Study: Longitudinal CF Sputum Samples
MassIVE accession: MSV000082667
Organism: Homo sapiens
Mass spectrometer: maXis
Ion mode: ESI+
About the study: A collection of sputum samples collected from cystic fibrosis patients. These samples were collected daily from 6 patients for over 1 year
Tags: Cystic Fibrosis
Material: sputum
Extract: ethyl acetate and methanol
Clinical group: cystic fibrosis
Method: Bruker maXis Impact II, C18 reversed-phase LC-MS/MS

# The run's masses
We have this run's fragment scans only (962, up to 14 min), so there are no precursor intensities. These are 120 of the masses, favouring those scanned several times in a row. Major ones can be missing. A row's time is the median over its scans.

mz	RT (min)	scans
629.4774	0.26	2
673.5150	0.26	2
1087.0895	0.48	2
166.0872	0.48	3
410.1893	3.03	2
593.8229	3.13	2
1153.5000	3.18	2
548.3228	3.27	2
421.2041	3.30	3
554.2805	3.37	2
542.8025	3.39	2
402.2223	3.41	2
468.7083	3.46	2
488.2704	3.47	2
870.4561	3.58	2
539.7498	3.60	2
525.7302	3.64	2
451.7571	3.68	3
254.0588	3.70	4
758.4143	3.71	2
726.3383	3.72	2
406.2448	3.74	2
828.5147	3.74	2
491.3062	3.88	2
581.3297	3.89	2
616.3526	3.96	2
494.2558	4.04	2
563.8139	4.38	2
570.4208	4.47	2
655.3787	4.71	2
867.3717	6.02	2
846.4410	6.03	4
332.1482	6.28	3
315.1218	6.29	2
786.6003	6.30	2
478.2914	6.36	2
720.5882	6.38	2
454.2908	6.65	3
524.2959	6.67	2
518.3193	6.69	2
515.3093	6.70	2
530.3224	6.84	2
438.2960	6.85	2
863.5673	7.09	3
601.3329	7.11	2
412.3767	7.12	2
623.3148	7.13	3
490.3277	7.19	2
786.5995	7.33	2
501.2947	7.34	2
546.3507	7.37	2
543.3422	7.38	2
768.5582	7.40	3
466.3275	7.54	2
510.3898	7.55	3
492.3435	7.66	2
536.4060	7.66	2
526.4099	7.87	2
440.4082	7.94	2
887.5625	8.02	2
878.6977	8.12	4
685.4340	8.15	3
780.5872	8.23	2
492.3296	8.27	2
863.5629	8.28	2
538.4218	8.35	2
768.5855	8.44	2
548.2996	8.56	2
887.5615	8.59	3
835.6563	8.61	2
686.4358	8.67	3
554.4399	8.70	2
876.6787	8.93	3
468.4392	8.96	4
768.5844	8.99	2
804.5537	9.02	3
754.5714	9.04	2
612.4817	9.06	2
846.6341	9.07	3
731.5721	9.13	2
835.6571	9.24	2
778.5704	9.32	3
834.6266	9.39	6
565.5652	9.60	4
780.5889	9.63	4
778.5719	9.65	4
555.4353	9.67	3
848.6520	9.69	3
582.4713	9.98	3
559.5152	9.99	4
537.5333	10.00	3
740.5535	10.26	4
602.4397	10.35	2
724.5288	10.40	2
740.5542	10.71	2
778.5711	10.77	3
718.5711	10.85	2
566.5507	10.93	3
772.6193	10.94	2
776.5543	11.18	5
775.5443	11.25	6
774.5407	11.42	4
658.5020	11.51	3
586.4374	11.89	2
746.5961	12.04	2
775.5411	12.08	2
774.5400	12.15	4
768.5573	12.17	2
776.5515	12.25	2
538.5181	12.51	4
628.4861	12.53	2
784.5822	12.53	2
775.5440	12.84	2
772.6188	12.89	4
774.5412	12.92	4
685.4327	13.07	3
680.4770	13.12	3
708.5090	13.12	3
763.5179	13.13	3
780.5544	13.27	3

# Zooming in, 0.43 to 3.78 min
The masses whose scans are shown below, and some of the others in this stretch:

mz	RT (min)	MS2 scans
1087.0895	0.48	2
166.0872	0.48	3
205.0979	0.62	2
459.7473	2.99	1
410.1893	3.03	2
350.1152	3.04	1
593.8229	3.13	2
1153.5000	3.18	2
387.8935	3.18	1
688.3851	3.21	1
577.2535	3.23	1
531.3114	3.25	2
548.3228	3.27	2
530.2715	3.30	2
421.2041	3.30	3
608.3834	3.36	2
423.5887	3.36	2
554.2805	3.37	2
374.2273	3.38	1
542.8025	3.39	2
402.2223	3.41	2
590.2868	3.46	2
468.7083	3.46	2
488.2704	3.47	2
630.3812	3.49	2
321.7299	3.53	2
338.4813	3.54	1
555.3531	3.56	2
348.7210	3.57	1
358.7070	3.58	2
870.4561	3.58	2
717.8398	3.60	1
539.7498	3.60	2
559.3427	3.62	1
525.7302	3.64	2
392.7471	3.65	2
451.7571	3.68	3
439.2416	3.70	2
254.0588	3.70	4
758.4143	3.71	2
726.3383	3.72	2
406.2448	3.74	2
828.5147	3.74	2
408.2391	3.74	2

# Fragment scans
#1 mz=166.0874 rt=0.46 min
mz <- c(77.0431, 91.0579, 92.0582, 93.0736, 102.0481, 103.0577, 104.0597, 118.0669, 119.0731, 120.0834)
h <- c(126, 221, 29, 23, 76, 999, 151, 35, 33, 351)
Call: Tentative composition C9H12NO2+. Some main peaks are unassigned, so the spectrum may be mixed.

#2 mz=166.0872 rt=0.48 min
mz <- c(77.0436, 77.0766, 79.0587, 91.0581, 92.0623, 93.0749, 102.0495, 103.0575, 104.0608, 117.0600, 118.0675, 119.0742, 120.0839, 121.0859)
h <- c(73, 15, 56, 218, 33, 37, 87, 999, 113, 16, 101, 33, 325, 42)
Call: Tentative composition C9H12NO2+. Some main peaks are unassigned, so the spectrum may be mixed.

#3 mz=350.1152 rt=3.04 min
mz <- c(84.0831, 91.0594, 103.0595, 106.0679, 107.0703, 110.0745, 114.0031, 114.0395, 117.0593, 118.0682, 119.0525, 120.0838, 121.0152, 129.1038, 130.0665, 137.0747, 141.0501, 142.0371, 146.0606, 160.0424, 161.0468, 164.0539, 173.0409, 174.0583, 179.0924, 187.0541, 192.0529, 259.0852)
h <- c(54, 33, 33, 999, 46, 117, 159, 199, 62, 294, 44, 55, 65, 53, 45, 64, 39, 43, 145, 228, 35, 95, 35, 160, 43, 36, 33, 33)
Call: Tentative: Ampicillin (C16H19N3O4S, [M+H]+), C(N)(C(=O)NC1C(=O)N2C1SC(C)(C)C2C(=O)O)c1ccccc1, or a close isomer.
Peak formulas, by exact mass: 106.0679 C4H12NS+; 118.0682 C5H12NS+; 119.0525 C5H11OS+; 137.0747 C4H13N2OS+; 146.0606 C9H8NO+; 160.0424 C6H10NO2S+; 174.0583 C7H12NO2S+

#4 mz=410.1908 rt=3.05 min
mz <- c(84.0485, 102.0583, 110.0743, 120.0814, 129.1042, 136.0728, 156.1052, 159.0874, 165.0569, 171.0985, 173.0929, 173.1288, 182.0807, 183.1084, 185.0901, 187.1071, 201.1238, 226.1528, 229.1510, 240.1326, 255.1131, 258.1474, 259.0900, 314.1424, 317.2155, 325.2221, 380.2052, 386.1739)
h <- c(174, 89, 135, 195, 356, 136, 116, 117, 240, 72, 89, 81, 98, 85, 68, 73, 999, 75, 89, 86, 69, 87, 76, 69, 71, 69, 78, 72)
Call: Likely formula C19H27N3O7 ([M+H]+, ion C19H28N3O7+).
Peak formulas, by exact mass: 120.0814 C8H10N+; 165.0569 C12H7N+•; 173.1288 C8H17N2O2+; 182.0807 C9H12NO3+; 187.1071 C8H15N2O3+; 201.1238 C9H17N2O3+; 240.1326 C11H18N3O3+; 258.1474 C16H20NO2+
Chance of each structure for C19H27N3O7 [M+H]+: Val-Glu-Tyr, CC(C)C(N)C(=O)NC(CCC(=O)O)C(=O)NC(Cc1ccc(O)cc1)C(=O)O 0.14; Glu-Val-Tyr, CC(C)C(NC(=O)C(N)CCC(=O)O)C(=O)NC(Cc1ccc(O)cc1)C(=O)O 0.13; Asp-Leu-Tyr, CC(C)CC(NC(=O)C(N)CC(=O)O)C(=O)NC(Cc1ccc(O)cc1)C(=O)O 0.07; something else 0.66

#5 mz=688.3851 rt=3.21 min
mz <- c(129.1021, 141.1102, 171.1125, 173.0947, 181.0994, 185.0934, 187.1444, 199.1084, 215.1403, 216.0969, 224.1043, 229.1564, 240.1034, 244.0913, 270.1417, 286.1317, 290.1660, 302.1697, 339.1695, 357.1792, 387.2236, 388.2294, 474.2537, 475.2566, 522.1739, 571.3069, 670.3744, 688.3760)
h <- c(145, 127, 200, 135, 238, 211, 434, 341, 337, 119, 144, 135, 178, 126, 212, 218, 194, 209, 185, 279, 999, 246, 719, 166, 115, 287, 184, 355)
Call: Neutral losses: H2O to 670.3744. Small ions: 171.1125 C8H15N2O2+, 129.1021 C6H13N2O+. No confident formula. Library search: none.

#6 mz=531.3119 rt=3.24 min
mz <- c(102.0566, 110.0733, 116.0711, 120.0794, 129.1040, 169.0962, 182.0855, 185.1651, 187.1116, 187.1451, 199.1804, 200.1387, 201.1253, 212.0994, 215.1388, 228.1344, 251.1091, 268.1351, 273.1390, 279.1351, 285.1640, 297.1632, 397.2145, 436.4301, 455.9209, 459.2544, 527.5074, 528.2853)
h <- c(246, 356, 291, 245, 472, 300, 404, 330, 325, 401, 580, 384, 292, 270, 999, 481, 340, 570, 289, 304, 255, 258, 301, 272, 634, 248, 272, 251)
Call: Small ions: 116.0711 C5H10NO2+. No confident formula. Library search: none.

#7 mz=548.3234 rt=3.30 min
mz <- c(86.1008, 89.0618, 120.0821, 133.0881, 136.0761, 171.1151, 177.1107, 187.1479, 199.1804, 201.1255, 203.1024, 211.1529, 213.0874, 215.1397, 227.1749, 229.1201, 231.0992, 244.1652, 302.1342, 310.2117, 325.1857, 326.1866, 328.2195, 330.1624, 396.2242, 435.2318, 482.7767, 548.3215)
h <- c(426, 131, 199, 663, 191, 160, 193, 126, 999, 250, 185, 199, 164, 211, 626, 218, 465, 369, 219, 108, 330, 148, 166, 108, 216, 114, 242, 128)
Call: Small ions: 136.0761 C8H10NO+. No confident formula. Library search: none.

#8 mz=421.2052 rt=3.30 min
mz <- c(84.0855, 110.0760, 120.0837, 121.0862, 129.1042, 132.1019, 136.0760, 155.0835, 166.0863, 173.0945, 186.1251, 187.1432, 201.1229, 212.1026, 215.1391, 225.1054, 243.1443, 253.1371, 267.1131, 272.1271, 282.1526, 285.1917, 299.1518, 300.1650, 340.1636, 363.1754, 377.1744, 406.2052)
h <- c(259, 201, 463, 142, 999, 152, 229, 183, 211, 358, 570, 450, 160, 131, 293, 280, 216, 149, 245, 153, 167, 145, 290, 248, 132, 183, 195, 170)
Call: Small ions: 136.0760 C8H10NO+, 132.1019 C6H14NO2+. No confident formula. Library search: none.

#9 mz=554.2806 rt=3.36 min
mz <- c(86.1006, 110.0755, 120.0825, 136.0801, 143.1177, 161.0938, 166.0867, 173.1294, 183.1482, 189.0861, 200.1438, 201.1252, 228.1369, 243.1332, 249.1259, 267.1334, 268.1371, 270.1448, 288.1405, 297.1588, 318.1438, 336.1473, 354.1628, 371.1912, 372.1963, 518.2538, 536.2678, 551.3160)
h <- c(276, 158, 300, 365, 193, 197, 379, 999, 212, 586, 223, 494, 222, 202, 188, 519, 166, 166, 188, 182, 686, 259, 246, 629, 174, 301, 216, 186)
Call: Tentative composition C25H40N5O9+.
Peak formulas, by exact mass: 143.1177 C7H15N2O+; 161.0938 C9H11N3+•; 166.0867 C9H12NO2+; 183.1482 C10H19N2O+; 189.0861 C7H13N2O4+; 200.1438 C14H18N+; 201.1252 C12H15N3+•; 228.1369 C15H18NO+; 243.1332 C11H19N2O4+; 249.1259 C18H17O+; 267.1334 C13H19N2O4+; 270.1448 C12H20N3O4+; 288.1405 C8H22N3O8+; 297.1588 C18H21N2O2+; 318.1438 C16H20N3O4+; 371.1912 C16H27N4O6+; 536.2678 C25H38N5O8+
Chance of each structure for C25H39N5O9 [M+H]+: CCC(C)C(NC(=O)C(N)CO)C(=O)NC(C(=O)NC(CO)C(=O)NC(Cc1ccccc1)C(=O)O)C(C)O (in silico) 0.05; CC(C)C(NC(=O)C(N)C(C)O)C(=O)NC(Cc1ccccc1)C(=O)NC(C(=O)NC(CO)C(=O)O)C(C)O (in silico) 0.04; CC(C)CC(NC(=O)C(CO)NC(=O)C(N)Cc1ccccc1)C(=O)NC(CO)C(=O)NC(C(=O)O)C(C)O 0.03; something else 0.88

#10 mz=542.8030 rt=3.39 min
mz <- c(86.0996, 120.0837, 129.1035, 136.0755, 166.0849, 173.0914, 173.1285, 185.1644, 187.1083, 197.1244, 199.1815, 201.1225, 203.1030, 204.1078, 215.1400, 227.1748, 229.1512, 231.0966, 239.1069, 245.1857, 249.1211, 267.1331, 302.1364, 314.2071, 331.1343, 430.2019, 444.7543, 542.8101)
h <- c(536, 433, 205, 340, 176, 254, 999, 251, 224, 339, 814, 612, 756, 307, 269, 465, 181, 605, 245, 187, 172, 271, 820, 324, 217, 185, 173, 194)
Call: Small ions: 173.0914 C7H13N2O3+, 136.0755 C8H10NO+. No confident formula. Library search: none.

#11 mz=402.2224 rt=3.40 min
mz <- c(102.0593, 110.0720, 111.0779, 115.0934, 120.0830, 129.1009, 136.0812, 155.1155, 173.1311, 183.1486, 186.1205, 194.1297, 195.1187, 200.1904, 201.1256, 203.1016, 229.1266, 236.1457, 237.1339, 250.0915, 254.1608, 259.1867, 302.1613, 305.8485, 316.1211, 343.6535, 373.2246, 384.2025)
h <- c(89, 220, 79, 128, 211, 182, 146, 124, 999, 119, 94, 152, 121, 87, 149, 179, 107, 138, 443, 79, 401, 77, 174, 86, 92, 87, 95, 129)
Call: Tentative composition C18H32N3O7+. This scan alone may not settle the call.
Peak formulas, by exact mass: 129.1009 C6H13N2O+; 173.1311 C13H17+; 183.1486 C10H19N2O+; 194.1297 C12H18O2+•; 201.1256 C12H15N3+•; 203.1016 C8H15N2O4+; 237.1339 C10H21O6+; 250.0915 C9H16NO7+; 254.1608 C13H22N2O3+•; 302.1613 C17H22N2O3+•

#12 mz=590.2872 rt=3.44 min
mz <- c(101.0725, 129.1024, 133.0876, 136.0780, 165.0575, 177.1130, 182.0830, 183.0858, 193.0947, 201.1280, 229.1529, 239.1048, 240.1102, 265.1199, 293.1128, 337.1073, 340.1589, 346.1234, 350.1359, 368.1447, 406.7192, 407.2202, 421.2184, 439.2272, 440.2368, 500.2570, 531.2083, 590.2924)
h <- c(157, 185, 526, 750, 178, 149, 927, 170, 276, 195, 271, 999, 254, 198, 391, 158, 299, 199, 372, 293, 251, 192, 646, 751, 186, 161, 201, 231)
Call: Small ions: 129.1024 C6H13N2O+. No confident formula. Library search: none.

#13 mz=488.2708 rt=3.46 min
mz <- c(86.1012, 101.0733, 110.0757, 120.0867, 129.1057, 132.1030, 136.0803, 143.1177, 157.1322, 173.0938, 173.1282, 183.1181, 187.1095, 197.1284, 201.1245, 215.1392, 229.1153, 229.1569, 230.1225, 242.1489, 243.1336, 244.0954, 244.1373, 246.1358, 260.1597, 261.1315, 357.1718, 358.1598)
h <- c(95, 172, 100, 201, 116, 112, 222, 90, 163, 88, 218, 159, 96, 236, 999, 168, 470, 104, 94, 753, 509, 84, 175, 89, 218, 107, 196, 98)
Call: Tentative composition C21H38N5O8+.
Peak formulas, by exact mass: 143.1177 C7H15N2O+; 173.1282 C8H17N2O2+; 197.1284 C10H17N2O2+; 201.1245 C12H15N3+•; 215.1392 C10H19N2O3+; 229.1153 C8H15N5O3+•; 242.1489 C11H20N3O3+; 243.1336 C11H19N2O4+; 244.0954 C14H14NO3+; 260.1597 C11H22N3O4+; 261.1315 C12H21O6+; 358.1598 C15H24N3O7+
Chance of each structure for C21H37N5O8 [M+H]+: Gln-Leu-Asp-Leu, CC(C)CC(NC(=O)C(CC(=O)O)NC(=O)C(CC(C)C)NC(=O)C(N)CCC(N)=O)C(=O)O 0.14; something else 0.86

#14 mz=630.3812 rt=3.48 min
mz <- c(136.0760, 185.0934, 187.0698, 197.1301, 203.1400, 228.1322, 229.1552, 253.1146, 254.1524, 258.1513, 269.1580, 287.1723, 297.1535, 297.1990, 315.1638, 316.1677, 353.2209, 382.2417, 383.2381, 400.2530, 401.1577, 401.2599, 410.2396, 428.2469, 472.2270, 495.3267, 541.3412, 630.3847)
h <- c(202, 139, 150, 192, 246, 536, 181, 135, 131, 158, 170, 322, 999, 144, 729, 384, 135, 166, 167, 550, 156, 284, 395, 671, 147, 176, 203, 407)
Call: Tentative composition C28H52N7O9+.
Peak formulas, by exact mass: 136.0760 C8H10NO+; 185.0934 C11H11N3+•; 228.1322 C8H16N6O2+•; 229.1552 C11H21N2O3+; 253.1146 C7H17N4O6+; 254.1524 C17H20NO+; 269.1580 C11H25O7+; 316.1677 C22H22NO+; 401.2599 C15H37N4O8+; 472.2270 C21H34N3O9+; 630.3847 C28H52N7O9+ (precursor)

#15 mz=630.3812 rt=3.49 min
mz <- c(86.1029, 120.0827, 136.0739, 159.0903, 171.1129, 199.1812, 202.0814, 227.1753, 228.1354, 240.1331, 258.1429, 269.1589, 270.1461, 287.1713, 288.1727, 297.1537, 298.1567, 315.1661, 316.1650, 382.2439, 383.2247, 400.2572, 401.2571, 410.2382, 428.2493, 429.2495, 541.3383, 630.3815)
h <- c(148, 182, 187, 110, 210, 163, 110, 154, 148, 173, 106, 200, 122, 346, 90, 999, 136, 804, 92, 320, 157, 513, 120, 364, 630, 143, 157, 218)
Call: Likely formula C28H51N7O9 ([M+H]+, ion C28H52N7O9+).
Peak formulas, by exact mass: 136.0739 C6H8N4+•; 159.0903 C10H11N2+; 171.1129 C8H15N2O2+; 202.0814 C7H12N3O4+; 227.1753 C12H23N2O2+; 240.1331 C11H18N3O3+; 270.1461 C13H16N7+; 287.1713 C12H23N4O4+; 315.1661 C13H23N4O5+; 316.1650 C17H22N3O3+; 400.2572 C20H36N2O6+•; 428.2493 C19H34N5O6+; 541.3383 C28H43N7O4+•; 630.3815 C28H52N7O9+ (precursor)

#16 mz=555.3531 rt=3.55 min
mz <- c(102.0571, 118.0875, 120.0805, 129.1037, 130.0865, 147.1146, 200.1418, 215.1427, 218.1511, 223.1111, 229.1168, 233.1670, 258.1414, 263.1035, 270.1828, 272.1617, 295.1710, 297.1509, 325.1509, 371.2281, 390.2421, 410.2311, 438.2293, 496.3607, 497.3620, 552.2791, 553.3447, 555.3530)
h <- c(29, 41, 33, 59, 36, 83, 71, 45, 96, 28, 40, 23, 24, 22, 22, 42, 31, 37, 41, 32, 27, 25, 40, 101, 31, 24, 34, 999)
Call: Small ions: 130.0865 C6H12NO2+, 120.0805 C8H10N+. No confident formula. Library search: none.

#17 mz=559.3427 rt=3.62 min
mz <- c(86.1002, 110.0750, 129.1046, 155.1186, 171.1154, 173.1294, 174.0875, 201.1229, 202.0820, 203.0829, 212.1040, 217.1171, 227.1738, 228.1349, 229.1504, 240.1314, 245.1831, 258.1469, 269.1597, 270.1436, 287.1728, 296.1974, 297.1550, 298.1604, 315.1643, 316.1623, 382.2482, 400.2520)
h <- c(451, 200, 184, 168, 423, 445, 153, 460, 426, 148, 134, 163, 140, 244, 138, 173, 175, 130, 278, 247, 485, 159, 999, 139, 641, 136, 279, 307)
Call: Likely formula C25H46N6O8 ([M+H]+, ion C25H47N6O8+). Class: Carboxylic acids and derivatives.
Peak formulas, by exact mass: 171.1154 C13H15+; 174.0875 C6H12N3O3+; 201.1229 C9H17N2O3+; 202.0820 C7H12N3O4+; 217.1171 C9H17N2O4+; 270.1436 C12H20N3O4+; 315.1643 C13H23N4O5+; 382.2482 C23H32N3O2+

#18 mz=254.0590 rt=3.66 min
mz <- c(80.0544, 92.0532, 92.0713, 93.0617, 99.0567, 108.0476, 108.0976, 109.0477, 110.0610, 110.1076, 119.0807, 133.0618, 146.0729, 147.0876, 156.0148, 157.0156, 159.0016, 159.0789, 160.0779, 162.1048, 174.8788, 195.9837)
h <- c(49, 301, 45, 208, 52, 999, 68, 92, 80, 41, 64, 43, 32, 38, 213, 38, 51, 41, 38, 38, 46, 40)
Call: Likely formula C10H11N3O3S ([M+H]+, ion C10H12N3O3S+).

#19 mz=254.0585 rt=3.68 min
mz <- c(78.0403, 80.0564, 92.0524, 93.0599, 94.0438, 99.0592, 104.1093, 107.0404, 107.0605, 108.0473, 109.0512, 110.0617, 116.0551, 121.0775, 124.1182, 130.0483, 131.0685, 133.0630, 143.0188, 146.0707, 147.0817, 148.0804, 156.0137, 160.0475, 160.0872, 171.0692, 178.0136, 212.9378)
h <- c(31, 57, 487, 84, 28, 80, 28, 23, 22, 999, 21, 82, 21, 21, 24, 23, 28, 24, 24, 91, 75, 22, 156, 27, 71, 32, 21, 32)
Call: Likely formula C10H11N3O3S ([M+H]+, ion C10H12N3O3S+).

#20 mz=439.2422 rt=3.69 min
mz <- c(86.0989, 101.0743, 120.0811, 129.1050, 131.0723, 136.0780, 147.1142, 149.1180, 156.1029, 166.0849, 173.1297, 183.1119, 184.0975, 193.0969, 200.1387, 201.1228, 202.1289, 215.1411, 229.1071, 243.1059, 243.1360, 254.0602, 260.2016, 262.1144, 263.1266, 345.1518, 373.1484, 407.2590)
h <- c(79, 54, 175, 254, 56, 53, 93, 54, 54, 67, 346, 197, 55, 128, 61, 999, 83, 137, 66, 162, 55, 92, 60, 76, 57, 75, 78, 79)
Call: Tentative composition C22H35N2O7+. This scan alone may not settle the call.
Peak formulas, by exact mass: 120.0811 C8H10N+; 166.0849 C9H12NO2+; 183.1119 C9H15N2O2+; 193.0969 C10H13N2O2+; 201.1228 C9H17N2O3+; 229.1071 C11H17O5+; 243.1360 C16H19O2+; 260.2016 C17H26NO+; 263.1266 C15H19O4+

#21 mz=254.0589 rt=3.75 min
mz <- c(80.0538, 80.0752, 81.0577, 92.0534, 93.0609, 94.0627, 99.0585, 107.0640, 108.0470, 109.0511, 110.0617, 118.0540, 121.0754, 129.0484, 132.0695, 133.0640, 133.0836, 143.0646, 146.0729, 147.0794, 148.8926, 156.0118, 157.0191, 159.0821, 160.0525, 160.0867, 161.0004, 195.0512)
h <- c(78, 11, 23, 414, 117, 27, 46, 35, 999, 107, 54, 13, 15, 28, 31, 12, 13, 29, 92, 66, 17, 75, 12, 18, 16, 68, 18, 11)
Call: Ion formula C10H12N3O3S+; adduct and structure open.

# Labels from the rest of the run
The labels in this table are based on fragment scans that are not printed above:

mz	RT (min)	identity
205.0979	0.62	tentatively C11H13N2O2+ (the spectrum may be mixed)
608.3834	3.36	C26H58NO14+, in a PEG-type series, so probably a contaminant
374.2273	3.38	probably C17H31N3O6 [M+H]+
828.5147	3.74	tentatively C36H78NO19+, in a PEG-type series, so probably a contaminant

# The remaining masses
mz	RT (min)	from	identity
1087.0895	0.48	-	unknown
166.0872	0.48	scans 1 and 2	tentatively C9H12NO2+ (the spectrum may be mixed)
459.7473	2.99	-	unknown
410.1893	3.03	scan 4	probably C19H27N3O7 [M+H]+
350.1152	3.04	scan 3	tentatively Ampicillin or an isomer, C16H19N3O4S [M+H]+
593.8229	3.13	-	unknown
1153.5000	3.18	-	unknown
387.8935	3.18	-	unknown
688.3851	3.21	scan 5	unknown
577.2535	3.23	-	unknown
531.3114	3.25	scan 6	unknown
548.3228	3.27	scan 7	unknown
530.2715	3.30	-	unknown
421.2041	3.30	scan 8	unknown
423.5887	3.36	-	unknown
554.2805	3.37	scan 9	tentatively C25H40N5O9+
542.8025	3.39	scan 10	unknown
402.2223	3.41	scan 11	tentatively C18H32N3O7+
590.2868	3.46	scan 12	unknown
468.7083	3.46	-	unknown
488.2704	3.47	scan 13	tentatively C21H38N5O8+
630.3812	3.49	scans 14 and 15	probably C28H51N7O9 [M+H]+
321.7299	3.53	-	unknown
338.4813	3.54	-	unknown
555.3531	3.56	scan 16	unknown
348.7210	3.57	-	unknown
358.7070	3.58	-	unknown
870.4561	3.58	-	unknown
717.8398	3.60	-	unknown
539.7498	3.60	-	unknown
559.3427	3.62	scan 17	probably C25H46N6O8 [M+H]+
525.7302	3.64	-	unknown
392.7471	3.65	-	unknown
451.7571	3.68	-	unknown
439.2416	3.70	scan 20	tentatively C22H35N2O7+
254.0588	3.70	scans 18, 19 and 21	probably C10H11N3O3S [M+H]+
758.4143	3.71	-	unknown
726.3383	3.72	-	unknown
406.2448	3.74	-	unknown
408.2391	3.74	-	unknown